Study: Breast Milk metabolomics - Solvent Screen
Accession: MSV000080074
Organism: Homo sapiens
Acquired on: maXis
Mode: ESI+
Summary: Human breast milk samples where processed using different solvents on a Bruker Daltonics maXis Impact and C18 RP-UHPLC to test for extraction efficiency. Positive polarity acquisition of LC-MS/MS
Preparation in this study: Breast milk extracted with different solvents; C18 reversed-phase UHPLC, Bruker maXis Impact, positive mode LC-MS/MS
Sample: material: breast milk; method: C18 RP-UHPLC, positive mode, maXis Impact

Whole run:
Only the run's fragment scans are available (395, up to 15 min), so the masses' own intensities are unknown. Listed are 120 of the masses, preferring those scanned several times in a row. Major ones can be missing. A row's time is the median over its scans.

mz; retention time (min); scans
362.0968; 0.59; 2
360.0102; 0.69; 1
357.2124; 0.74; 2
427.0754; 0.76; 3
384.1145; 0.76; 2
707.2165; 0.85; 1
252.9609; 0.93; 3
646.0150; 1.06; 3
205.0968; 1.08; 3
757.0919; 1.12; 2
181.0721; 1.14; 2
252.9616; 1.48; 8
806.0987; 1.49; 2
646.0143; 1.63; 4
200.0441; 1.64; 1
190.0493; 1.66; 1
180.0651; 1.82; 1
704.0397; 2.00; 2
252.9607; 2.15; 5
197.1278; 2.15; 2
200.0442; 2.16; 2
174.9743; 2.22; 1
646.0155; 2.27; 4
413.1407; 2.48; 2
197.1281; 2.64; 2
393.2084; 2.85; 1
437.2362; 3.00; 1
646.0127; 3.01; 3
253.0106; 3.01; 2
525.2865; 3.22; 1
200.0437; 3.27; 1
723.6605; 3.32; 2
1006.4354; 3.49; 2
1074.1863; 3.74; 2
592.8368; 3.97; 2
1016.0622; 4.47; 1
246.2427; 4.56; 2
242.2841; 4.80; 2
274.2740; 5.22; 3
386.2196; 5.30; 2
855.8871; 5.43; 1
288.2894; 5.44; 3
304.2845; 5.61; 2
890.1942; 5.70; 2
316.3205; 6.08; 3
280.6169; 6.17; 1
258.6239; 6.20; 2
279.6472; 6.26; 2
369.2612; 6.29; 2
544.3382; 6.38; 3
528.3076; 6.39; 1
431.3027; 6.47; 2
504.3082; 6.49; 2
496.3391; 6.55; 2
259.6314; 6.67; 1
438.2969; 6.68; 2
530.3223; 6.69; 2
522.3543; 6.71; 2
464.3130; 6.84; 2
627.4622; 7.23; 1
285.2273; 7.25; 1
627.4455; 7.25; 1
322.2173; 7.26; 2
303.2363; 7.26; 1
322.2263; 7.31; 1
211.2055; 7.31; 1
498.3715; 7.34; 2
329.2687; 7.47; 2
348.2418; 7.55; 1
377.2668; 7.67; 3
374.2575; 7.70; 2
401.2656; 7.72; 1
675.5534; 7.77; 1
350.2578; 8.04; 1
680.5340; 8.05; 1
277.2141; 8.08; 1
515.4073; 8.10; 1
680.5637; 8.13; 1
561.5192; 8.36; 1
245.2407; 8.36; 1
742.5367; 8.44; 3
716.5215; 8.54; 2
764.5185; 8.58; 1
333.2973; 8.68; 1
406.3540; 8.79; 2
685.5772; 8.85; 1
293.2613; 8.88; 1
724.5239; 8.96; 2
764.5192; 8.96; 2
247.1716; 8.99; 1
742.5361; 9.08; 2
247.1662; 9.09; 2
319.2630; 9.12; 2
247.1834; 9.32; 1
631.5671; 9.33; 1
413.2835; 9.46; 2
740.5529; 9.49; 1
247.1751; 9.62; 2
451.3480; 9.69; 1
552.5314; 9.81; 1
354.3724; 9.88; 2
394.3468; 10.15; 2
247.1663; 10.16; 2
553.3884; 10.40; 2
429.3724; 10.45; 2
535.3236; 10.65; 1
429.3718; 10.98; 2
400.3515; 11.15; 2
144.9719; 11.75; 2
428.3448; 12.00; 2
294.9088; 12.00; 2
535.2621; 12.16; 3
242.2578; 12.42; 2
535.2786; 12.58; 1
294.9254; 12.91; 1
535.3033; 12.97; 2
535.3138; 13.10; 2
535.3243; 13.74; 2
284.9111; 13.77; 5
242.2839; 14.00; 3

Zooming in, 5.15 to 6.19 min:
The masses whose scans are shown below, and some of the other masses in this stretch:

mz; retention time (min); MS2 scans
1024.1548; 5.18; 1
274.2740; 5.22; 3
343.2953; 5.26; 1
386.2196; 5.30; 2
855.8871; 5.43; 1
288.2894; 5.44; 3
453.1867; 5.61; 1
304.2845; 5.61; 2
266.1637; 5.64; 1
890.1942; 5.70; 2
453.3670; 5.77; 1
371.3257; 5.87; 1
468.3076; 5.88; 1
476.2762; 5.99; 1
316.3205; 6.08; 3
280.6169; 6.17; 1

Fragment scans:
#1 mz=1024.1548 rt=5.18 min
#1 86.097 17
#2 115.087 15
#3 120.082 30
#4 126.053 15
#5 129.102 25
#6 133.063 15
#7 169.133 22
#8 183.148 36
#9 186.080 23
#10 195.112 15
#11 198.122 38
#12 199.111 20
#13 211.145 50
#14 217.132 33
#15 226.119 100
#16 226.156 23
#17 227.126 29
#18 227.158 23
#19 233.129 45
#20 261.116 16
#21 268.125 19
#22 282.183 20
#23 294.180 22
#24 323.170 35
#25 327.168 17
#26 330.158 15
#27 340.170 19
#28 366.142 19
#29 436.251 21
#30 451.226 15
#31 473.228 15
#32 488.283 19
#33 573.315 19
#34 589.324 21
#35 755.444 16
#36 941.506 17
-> Small ions: 115.087 C5H11N2O+, 86.097 C5H12N+. Often a marker: 86.097 (leucine or isoleucine immonium); isomers are possible. No formula scored well. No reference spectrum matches.

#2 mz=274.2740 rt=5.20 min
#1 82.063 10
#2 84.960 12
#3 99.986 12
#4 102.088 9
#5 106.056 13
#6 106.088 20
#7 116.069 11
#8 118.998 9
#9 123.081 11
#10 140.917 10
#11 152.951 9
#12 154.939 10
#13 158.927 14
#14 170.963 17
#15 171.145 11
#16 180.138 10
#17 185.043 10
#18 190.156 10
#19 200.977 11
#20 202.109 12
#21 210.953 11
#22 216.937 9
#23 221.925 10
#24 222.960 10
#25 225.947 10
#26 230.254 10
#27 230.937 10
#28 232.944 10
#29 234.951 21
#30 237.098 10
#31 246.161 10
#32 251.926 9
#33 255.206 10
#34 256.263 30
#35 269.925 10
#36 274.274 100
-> Precursor loses H2O to 256.263. Assigned product ions: 256.263 C16H34NO+, 82.063 C5H8N+. Best ion formula, uncertain: C16H36NO2+. Some main peaks are unassigned, so the spectrum may be mixed.

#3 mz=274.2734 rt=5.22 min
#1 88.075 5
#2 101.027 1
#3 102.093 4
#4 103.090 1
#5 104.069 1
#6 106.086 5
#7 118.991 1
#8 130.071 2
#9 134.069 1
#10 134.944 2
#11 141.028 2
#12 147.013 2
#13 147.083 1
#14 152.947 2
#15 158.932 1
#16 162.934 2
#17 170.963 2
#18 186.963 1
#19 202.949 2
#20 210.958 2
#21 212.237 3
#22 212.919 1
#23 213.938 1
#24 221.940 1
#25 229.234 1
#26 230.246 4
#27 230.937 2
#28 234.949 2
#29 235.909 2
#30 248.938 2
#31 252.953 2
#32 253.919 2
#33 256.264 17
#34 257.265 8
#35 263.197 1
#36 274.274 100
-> Ion formula C16H36NO2+; adduct and structure open. (p = 0.93).
Chance of each structure:
  Palmitic acid, CCCCCCCCCCCCCCCC(=O)O as [M+NH4]+ 0.26
  Lauryldiethanolamine, CCCCCCCCCCCCN(CCO)CCO as [M+H]+ 0.13
  none of these 0.61

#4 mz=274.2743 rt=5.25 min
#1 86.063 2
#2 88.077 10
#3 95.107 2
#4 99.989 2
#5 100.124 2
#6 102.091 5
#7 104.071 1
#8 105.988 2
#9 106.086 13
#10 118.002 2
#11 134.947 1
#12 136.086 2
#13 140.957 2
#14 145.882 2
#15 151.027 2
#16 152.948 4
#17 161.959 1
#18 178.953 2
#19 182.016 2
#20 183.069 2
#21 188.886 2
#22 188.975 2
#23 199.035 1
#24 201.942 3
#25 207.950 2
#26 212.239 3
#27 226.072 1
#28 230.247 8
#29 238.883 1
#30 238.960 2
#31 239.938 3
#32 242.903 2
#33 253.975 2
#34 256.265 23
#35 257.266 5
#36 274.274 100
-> Precursor loses H2O to 256.265. Fragments: 256.265 C16H34NO+, 106.086 C4H12NO2+, 88.077 C4H10NO+. Likely formula C16H35NO2 ([M+H]+, ion C16H36NO2+). (p = 0.80).
Chance of each structure:
  Lauryldiethanolamine, CCCCCCCCCCCCN(CCO)CCO as [M+H]+ 0.36
  Palmitic acid, CCCCCCCCCCCCCCCC(=O)O as [M+NH4]+ 0.15
  none of these 0.49

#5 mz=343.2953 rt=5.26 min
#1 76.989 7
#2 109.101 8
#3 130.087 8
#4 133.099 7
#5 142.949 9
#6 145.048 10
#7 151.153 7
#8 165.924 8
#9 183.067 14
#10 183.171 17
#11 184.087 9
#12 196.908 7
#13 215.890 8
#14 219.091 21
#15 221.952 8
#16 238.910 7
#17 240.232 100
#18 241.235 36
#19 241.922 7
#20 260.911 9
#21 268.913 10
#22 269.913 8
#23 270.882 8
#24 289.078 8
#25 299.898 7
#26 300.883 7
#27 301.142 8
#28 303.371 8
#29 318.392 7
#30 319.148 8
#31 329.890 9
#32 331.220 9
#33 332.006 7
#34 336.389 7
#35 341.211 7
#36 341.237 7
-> Fragments: 240.232 C15H30NO+, 130.087 C6H12NO2+, 109.101 C8H13+. Best ion formula, uncertain: C19H39N2O3+. (p = 0.88)

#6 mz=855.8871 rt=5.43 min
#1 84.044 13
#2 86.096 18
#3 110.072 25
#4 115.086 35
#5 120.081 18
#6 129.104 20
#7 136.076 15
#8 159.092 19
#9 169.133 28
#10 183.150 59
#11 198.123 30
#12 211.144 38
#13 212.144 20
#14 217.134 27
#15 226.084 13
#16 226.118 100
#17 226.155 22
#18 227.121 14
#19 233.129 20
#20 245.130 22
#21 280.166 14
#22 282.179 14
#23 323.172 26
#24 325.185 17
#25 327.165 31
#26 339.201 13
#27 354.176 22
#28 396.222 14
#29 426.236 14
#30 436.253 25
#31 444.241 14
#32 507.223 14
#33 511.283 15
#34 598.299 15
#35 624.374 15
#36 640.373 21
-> Small ions: 120.081 C8H10N+, 115.086 C5H11N2O+, 86.096 C5H12N+, 84.044 C4H6NO+. Often a marker: 120.081 (phenylalanine immonium), 86.096 (leucine or isoleucine immonium); isomers are possible. No formula scored well. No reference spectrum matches.

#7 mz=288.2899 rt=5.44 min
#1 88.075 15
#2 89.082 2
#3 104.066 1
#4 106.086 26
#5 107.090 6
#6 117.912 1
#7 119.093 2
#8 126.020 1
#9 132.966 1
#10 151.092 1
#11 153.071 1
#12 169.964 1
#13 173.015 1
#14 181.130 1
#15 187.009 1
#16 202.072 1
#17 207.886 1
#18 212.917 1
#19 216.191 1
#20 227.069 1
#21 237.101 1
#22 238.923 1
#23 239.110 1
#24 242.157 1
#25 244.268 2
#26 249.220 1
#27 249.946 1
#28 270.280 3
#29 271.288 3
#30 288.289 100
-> Fragments: 270.280 C17H36NO+, 106.086 C4H12NO2+, 88.075 C4H10NO+. Best ion formula, uncertain: C17H38NO2+. (p = 0.85)

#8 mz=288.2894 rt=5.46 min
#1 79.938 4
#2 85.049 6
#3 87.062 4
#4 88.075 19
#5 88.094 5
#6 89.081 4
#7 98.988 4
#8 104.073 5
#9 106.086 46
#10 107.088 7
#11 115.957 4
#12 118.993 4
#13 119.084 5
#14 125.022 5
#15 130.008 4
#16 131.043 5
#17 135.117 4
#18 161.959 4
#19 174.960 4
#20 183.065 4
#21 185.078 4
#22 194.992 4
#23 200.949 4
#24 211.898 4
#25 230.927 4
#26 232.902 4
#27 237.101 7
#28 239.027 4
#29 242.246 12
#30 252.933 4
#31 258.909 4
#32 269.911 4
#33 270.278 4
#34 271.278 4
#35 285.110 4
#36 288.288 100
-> Assigned product ions: 270.278 C17H36NO+, 242.246 C15H32NO+, 135.117 C10H15+, 106.086 C4H12NO2+, 88.075 C4H10NO+. Ion formula C17H38NO2+; adduct and structure open. (p = 0.91)

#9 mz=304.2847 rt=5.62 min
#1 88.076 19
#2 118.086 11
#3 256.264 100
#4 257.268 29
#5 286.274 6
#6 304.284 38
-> Tentatively N,N-bis(2-hydroxyethyl)tridecan-1-amine oxide, CCCCCCCCCCCCC[N+]([O-])(CCO)CCO or a related isomer (C17H37NO3, [M+H]+). (p = 0.67) Class: Organonitrogen compounds.

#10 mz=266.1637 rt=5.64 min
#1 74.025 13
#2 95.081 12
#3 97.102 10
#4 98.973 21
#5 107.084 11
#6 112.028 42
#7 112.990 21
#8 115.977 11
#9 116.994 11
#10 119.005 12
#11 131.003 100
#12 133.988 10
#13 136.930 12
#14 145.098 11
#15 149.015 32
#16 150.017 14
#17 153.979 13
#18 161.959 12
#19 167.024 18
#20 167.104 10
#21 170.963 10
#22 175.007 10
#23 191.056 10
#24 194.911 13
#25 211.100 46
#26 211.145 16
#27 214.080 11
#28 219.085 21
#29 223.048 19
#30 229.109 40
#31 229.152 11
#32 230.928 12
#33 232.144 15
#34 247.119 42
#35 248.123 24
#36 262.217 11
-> Small ions: 97.102 C7H13+, 74.025 C2H4NO2+. No formula scored well. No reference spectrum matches.

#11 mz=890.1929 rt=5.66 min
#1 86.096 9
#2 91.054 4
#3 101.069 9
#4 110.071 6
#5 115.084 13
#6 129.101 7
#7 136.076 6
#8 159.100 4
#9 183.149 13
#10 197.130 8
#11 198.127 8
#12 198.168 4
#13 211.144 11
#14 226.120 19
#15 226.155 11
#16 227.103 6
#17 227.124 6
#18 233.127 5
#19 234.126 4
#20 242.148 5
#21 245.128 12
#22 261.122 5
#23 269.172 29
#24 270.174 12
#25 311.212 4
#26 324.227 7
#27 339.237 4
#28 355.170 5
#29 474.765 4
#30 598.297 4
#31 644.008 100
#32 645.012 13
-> Small ions: 101.069 C4H9N2O+, 86.096 C5H12N+. No formula scored well. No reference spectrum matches.

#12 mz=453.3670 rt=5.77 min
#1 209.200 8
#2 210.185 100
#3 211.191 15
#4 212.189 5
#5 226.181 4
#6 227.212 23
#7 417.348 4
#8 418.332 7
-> Best ion formula, uncertain: C26H49N2O4+. (p = 0.85)

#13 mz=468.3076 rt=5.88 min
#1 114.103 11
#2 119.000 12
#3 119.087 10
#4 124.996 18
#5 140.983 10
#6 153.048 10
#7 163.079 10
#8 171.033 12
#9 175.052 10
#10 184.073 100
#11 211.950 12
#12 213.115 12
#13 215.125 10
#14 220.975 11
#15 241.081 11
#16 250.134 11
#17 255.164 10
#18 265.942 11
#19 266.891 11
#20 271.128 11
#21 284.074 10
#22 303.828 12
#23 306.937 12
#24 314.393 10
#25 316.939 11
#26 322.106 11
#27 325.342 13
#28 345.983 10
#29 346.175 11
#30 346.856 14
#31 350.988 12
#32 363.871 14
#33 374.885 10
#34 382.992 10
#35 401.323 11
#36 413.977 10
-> Assigned product ions: 271.128 C10H24O6P+, 241.081 C8H18O6P+, 184.073 C5H15NO4P+. Best ion formula, uncertain: C22H47NO7P+.

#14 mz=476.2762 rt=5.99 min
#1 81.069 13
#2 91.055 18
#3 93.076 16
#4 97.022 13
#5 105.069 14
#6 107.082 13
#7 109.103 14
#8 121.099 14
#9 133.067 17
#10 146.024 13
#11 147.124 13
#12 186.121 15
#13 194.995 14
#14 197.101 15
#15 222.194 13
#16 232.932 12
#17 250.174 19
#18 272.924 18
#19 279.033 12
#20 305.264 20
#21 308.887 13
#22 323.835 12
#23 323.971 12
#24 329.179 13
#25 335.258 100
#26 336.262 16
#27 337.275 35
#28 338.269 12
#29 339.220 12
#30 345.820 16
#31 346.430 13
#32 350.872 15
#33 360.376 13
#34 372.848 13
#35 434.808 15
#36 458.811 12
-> Peaks explained: 337.275 C21H37O3+, 335.258 C21H35O3+, 91.055 C7H7+. Level 3: LPE 18:3 | C23H42NO7P | [M+H]+. Double-bond position and branching are not determined.

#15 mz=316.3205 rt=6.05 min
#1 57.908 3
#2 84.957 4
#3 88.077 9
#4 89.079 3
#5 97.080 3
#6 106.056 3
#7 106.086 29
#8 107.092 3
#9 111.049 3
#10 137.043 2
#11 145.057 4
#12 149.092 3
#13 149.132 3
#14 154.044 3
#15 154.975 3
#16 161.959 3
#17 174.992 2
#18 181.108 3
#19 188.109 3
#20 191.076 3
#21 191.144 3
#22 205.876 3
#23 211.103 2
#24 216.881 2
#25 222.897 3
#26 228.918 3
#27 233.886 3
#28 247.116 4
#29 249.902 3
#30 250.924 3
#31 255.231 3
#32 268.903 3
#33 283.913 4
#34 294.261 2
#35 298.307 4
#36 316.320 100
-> Peaks explained: 106.086 C4H12NO2+, 88.077 C4H10NO+. Best ion formula, uncertain: C19H42NO2+.

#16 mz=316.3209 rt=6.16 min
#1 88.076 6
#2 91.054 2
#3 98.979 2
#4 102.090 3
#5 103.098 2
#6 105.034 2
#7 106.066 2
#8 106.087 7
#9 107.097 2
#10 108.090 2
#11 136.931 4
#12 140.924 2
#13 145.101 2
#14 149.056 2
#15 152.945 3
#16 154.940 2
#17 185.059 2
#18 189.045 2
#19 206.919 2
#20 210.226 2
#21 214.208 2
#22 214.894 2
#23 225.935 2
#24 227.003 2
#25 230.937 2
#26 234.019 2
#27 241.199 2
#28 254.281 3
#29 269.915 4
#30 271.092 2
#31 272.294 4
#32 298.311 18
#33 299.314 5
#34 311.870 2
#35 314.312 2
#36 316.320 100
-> Precursor loses H2O to 298.311. Peaks explained: 298.311 C19H40NO+, 272.294 C17H38NO+, 106.087 C4H12NO2+, 88.076 C4H10NO+. Best ion formula, uncertain: C19H42NO2+. (p = 0.84).
Chance of each structure for C19H38O2 [M+NH4]+:
  FA 19:0, CCCCCCCCCCCCCCCCCCC(=O)O 0.09
  Methyl stearate, CCCCCCCCCCCCCCCCCC(=O)OC 0.04
  none of these 0.87

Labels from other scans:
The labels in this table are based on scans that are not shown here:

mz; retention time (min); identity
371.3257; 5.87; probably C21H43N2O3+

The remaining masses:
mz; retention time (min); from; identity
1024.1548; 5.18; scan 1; unlabelled
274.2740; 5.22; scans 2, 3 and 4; probably C16H35NO2 [M+H]+
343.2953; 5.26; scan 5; tentatively C19H39N2O3+
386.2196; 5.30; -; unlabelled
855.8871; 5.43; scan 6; unlabelled
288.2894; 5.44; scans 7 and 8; tentatively C17H38NO2+
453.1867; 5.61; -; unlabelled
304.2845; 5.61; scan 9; tentatively N,N-bis(2-hydroxyethyl)tridecan-1-amine oxide or an isomer, C17H37NO3 [M+H]+, usually a lab contaminant
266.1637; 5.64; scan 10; unlabelled
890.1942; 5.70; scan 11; unlabelled
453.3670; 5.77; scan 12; tentatively C26H49N2O4+
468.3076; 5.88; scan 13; tentatively C22H47NO7P+
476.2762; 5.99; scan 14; LPE 18:3, C23H42NO7P [M+H]+
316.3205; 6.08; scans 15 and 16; tentatively C19H42NO2+
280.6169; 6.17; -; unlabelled